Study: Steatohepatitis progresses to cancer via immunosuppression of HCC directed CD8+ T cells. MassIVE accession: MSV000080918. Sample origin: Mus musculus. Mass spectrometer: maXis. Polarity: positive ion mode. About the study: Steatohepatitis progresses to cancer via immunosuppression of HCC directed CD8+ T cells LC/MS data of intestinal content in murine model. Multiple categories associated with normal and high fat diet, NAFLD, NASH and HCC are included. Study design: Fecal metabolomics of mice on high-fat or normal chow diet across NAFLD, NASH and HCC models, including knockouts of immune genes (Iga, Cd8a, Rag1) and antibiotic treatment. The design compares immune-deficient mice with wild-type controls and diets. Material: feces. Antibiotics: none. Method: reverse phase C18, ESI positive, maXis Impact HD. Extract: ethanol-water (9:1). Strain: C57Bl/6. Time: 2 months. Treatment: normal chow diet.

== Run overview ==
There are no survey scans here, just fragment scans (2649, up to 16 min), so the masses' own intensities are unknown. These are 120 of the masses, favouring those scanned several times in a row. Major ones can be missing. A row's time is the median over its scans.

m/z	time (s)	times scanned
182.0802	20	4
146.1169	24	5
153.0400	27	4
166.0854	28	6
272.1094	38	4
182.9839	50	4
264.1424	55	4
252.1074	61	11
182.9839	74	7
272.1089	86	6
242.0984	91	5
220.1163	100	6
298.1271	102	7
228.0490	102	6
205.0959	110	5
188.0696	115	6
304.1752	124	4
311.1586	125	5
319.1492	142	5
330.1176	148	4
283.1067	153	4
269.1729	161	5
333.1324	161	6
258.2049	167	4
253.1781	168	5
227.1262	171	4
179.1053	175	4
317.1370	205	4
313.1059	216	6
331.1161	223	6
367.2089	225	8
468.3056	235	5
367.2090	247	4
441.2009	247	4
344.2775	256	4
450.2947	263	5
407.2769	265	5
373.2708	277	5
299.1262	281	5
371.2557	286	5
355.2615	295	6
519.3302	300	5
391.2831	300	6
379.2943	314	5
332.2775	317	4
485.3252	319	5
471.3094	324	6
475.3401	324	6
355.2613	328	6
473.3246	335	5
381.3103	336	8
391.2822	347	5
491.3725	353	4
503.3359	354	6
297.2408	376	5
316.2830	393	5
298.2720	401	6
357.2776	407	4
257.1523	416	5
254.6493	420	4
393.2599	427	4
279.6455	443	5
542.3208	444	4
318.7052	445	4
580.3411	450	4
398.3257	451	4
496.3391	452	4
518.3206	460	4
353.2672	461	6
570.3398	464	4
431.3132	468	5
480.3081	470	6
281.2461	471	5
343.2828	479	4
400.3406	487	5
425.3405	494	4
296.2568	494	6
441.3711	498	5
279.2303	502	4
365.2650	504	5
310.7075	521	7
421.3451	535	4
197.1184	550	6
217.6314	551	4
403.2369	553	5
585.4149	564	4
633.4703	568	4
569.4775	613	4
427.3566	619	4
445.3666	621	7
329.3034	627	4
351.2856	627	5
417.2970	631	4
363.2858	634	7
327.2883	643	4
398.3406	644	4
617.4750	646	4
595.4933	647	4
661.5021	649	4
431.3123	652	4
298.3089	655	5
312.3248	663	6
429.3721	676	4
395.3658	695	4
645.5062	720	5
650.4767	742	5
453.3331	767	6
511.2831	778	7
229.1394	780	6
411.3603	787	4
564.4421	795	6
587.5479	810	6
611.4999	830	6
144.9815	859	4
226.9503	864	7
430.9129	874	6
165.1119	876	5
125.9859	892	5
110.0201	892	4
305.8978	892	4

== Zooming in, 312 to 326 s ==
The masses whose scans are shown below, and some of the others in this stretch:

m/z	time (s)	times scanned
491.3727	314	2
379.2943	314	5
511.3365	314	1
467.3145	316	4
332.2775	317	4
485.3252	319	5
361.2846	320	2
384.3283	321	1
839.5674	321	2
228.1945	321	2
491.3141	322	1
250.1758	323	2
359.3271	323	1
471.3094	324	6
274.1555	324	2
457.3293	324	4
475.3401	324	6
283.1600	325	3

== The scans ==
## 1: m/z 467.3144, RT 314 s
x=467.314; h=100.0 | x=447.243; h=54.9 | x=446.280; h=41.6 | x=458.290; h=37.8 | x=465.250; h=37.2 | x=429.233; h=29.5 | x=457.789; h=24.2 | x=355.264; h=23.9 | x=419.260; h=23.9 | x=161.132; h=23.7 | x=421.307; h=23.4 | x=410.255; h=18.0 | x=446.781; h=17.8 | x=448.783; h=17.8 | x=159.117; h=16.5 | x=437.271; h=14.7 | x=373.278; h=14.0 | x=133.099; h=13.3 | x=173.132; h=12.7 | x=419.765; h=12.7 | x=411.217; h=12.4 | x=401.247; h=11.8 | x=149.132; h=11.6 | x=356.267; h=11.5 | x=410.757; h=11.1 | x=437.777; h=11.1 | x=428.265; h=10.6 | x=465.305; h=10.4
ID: Mass differences fit CH2O2 to 421.307. Low-mass fragments fit 173.132 C13H17+, 159.117 C12H15+, 149.132 C11H17+.

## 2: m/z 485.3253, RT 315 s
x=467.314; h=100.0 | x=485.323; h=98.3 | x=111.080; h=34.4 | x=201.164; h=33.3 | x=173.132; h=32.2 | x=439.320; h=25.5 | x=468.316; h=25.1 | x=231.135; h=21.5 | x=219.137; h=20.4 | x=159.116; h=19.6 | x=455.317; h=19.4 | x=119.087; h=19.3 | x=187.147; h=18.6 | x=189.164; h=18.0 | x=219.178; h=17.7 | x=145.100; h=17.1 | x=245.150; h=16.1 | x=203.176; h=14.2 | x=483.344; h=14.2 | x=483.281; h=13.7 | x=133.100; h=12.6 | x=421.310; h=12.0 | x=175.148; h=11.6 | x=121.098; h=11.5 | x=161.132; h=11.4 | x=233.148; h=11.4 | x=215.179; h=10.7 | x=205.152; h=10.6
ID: Ion C30H45O5+, likely [M+H]+ of C30H44O5; structure open.
Fragment ions:
  111.080 = C7H11O+
  133.100 = C10H13+
  145.100 = C11H13+
  159.116 = C12H15+
  161.132 = C12H17+
  173.132 = C13H17+
  175.148 = C13H19+
  187.147 = C14H19+
  189.164 = C14H21+
  201.164 = C15H21+
  215.179 = C16H23+
  219.137 = C14H19O2+
  231.135 = C15H19O2+
  245.150 = C16H21O2+
  421.310 = C29H41O2+ (loss of CH2O2 + H2O)
  439.320 = C29H43O3+ (loss of CH2O2)
  455.317 = C29H43O4+ (loss of CH2O)
  467.314 = C30H43O4+ (loss of H2O)
  485.323 = C30H45O5+ (precursor)

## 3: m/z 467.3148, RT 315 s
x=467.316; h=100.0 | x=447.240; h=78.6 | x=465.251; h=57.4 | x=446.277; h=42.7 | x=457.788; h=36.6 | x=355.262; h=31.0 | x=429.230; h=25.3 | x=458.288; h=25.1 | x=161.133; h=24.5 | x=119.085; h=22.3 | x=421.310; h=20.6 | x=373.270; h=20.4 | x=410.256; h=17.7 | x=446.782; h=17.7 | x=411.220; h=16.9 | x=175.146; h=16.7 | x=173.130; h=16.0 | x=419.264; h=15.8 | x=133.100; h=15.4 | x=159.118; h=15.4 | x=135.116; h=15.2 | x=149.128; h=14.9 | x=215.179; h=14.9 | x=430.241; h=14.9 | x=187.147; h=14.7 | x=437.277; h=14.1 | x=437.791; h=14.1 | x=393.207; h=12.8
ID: Mass differences fit CH2O2 to 421.310. Low-mass fragments fit 135.116 C10H15+, 119.085 C9H11+.

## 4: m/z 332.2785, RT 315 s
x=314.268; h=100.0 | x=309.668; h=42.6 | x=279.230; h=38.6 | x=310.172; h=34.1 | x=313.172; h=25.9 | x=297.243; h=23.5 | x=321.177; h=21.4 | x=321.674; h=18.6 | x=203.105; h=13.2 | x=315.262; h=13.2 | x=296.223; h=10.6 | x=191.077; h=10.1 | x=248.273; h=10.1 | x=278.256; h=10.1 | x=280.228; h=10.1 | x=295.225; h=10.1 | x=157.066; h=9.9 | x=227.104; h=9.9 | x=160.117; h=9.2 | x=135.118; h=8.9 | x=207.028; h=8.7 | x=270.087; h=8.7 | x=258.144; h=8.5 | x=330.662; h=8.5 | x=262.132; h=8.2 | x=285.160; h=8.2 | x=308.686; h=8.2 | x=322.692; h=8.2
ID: Best ion formula, uncertain: C18H38NO4+.

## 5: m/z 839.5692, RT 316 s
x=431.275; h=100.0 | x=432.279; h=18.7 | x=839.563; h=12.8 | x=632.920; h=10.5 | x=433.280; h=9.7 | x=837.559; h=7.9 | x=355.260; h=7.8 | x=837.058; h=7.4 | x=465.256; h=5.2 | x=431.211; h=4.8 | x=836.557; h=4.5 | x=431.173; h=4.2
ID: Best ion formula, uncertain: C48H80NaO10+. A better scan would help confirm this.
Fragment ions:
  465.256 = C27H38NaO5+

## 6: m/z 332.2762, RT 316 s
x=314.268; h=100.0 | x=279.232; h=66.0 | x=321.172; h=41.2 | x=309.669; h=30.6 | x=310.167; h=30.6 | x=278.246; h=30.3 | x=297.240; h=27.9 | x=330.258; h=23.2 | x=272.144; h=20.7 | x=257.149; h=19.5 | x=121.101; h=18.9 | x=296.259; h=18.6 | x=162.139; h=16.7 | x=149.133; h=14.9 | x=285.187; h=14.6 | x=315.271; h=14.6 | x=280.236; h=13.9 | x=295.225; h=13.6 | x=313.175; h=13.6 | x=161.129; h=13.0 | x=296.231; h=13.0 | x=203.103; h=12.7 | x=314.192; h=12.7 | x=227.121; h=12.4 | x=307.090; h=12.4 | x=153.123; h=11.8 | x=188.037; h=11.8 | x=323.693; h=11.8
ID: Best ion formula, uncertain: C18H38NO4+. A better scan would help confirm this. Much of the strong signal is not assigned to this ion.

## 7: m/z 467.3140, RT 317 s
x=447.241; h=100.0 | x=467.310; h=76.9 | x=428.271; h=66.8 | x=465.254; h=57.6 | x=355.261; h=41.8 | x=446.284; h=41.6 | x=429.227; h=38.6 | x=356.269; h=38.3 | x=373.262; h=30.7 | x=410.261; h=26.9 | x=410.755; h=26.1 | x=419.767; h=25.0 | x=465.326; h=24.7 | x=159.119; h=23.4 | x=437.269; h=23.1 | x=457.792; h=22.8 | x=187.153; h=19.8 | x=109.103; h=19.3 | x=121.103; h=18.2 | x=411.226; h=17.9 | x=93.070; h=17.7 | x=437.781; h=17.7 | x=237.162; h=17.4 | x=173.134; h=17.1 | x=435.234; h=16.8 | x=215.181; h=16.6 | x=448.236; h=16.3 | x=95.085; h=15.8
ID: Low-mass fragments fit 93.070 C7H9+.

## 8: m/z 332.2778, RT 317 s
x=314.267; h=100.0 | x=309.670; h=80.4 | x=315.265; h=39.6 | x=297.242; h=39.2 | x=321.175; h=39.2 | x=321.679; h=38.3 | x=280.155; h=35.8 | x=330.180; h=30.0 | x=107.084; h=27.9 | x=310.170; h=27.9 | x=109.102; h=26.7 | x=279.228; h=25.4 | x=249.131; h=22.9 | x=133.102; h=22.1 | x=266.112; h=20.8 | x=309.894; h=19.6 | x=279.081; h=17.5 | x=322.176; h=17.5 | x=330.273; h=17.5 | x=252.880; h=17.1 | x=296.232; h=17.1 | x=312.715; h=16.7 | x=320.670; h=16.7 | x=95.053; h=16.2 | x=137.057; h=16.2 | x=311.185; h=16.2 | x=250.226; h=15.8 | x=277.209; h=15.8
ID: Best ion formula, uncertain: C18H38NO4+. Much of the strong signal is not assigned to this ion.

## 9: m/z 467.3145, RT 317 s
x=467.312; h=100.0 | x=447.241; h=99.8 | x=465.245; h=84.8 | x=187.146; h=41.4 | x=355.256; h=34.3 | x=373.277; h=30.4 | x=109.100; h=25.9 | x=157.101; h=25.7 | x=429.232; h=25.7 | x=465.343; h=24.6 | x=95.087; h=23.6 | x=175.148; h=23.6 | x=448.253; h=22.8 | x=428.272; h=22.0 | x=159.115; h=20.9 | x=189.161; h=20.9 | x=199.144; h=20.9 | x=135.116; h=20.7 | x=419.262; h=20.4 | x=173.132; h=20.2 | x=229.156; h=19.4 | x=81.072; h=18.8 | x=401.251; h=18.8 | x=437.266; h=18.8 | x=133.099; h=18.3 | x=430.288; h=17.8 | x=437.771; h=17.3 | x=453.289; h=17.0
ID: Best ion formula, uncertain: C30H43O4+.

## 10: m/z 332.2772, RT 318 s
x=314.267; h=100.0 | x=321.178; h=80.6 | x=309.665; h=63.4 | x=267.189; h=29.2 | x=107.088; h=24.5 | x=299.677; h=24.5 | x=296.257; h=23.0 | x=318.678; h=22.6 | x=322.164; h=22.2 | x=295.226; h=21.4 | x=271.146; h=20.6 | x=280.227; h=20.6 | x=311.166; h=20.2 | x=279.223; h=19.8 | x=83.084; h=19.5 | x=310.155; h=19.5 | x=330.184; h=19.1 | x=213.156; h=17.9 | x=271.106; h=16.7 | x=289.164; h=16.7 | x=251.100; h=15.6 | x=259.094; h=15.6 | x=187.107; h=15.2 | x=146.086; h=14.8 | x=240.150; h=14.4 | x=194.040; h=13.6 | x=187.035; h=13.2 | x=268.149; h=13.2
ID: Best ion formula, uncertain: C18H38NO4+. Much of the strong signal is not assigned to this ion.

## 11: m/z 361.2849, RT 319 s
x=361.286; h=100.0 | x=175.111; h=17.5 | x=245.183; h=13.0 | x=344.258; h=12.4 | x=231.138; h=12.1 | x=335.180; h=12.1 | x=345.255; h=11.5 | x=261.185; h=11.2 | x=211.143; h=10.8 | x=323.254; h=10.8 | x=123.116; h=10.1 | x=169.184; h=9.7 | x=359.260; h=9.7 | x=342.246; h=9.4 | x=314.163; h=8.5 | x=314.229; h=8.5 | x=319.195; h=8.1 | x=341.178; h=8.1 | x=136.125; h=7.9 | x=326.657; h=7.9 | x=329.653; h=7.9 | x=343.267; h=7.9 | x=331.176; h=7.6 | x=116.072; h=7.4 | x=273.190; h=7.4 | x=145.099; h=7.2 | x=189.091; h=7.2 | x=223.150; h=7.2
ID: Best ion formula, uncertain: C22H37N2O2+. A better scan would help confirm this.

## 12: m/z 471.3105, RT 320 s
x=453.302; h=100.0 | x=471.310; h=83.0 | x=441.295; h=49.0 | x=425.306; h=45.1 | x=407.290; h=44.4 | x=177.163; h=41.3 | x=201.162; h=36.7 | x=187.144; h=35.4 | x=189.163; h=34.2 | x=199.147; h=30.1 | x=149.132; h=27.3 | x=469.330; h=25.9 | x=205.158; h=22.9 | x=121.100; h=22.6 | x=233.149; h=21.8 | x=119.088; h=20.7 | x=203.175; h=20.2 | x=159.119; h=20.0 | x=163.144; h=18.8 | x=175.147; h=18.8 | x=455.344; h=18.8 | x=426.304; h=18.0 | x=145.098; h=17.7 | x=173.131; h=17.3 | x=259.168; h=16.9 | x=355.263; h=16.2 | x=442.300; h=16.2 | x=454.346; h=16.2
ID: Ion C29H43O5+, likely [M+H]+ of C29H42O5; structure open.
Fragment ions:
  121.100 = C9H13+
  149.132 = C11H17+
  173.131 = C13H17+
  175.147 = C13H19+
  177.163 = C13H21+
  189.163 = C14H21+
  199.147 = C15H19+
  201.162 = C15H21+
  205.158 = C14H21O+
  259.168 = C17H23O2+
  355.263 = C24H35O2+
  407.290 = C28H39O2+ (loss of CH2O2 + H2O)
  425.306 = C28H41O3+ (loss of CH2O2)
  441.295 = C28H41O4+ (loss of CH2O)
  471.310 = C29H43O5+ (precursor)

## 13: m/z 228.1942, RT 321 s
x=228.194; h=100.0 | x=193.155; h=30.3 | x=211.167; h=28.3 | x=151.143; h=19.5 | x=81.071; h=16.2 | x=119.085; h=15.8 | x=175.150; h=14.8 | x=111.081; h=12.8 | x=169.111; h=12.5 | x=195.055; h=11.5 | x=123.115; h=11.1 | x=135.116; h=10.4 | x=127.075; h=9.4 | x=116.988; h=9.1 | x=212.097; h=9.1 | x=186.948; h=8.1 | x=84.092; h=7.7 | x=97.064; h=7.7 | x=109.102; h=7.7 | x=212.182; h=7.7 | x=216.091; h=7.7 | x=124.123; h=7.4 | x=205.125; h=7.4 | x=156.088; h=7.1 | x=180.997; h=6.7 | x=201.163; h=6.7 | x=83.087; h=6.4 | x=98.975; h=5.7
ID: Best ion formula, uncertain: C13H26NO2+.

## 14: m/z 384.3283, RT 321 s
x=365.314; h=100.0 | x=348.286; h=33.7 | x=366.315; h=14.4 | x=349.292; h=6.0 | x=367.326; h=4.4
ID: Unknown.

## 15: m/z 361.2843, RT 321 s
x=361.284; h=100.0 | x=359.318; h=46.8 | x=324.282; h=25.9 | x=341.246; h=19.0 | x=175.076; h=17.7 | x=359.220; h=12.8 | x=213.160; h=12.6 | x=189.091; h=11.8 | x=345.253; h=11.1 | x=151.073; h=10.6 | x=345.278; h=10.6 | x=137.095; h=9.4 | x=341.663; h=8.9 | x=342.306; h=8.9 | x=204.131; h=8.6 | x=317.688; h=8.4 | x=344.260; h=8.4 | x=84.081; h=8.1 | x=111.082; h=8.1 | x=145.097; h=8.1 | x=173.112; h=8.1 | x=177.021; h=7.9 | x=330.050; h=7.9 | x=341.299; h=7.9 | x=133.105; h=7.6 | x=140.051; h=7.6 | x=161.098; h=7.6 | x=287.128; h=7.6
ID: Mass differences fit NH3 to 344.260. Low-mass fragments fit 84.081 C5H10N+. Commonly read as 84.081 (lysine or pipecolate immonium), though other structures fit.

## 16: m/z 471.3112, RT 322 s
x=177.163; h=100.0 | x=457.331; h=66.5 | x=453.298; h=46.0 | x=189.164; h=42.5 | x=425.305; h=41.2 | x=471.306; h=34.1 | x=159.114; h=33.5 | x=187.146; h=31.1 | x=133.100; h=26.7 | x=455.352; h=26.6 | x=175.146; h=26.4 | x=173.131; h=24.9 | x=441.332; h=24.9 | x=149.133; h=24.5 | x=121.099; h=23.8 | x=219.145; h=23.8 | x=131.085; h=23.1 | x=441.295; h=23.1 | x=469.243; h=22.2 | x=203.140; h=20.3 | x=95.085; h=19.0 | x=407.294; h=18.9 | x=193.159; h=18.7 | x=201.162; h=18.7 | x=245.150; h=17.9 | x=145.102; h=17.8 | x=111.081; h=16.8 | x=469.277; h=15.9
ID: Best ion formula, uncertain: C29H43O5+.
Fragment ions:
  95.085 = C7H11+
  121.099 = C9H13+
  131.085 = C10H11+
  133.100 = C10H13+
  145.102 = C11H13+
  149.133 = C11H17+
  173.131 = C13H17+
  175.146 = C13H19+
  177.163 = C13H21+
  187.146 = C14H19+
  189.164 = C14H21+
  193.159 = C13H21O+
  201.162 = C15H21+
  245.150 = C16H21O2+
  407.294 = C28H39O2+ (loss of CH2O2 + H2O)
  425.305 = C28H41O3+ (loss of CH2O2)
  441.295 = C28H41O4+ (loss of CH2O)
  453.298 = C29H41O4+ (loss of H2O)
  471.306 = C29H43O5+ (precursor)

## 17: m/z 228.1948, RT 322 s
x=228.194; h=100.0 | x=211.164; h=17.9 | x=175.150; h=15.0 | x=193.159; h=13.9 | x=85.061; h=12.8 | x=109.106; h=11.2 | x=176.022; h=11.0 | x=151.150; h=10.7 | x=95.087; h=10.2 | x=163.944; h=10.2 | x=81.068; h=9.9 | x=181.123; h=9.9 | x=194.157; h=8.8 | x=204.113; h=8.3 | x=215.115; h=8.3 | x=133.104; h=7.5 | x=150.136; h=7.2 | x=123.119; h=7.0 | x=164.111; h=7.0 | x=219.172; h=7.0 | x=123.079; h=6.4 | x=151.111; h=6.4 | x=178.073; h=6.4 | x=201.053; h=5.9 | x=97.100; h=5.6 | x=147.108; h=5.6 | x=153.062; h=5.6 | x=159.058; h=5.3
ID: Ion formula C13H26NO2+; adduct and structure open.

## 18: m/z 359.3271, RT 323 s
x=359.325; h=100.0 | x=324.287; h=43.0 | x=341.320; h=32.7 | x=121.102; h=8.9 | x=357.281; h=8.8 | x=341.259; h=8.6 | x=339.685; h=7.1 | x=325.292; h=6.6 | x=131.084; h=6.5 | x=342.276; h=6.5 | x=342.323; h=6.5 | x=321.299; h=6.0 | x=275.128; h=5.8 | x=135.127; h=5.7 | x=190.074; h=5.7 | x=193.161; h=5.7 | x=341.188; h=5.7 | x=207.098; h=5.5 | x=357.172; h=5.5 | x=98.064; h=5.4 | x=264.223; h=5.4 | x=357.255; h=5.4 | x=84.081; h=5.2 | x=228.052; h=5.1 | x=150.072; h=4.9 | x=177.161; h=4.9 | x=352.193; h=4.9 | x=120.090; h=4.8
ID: Best ion formula, uncertain: C20H43N2O3+. A better scan would help confirm this.

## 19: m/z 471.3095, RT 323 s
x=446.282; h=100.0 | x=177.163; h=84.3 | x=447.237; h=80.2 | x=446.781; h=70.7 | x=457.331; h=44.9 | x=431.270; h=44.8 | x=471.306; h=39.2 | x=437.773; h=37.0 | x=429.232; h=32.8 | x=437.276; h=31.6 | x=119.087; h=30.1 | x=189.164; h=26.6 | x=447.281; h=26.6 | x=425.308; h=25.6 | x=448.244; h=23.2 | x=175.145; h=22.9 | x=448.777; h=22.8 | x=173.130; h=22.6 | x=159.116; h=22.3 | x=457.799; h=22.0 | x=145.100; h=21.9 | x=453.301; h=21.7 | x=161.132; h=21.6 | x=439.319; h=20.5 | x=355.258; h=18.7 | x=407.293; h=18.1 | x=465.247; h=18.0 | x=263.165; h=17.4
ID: Best ion formula, uncertain: C29H43O5+. A better scan would help confirm this. Much of the strong signal is not assigned to this ion.

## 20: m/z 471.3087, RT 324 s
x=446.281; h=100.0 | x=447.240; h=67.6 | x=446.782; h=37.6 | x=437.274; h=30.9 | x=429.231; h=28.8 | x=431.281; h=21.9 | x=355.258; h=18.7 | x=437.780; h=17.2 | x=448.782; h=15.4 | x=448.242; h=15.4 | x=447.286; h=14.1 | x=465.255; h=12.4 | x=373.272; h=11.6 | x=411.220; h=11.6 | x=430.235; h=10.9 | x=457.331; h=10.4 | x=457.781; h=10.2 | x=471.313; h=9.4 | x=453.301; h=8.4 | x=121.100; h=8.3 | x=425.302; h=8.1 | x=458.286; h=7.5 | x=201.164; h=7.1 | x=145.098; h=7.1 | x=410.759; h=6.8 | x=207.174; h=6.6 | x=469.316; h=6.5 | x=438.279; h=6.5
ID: Best ion formula, uncertain: C29H43O5+. A better scan would help confirm this. Much of the strong signal is not assigned to this ion.

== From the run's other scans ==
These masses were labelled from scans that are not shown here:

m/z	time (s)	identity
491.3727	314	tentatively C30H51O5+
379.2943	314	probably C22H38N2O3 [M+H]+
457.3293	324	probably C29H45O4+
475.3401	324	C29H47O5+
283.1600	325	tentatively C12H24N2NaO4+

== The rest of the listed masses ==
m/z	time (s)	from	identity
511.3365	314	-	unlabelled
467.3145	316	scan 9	tentatively C30H43O4+
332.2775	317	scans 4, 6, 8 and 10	tentatively C18H38NO4+
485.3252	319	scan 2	probably C30H44O5 [M+H]+
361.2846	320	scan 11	tentatively C22H37N2O2+
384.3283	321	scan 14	unlabelled
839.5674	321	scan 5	tentatively C48H80NaO10+
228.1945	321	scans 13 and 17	tentatively C13H26NO2+
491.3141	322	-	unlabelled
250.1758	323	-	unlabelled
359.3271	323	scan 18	tentatively C20H43N2O3+
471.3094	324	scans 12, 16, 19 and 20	probably C29H42O5 [M+H]+
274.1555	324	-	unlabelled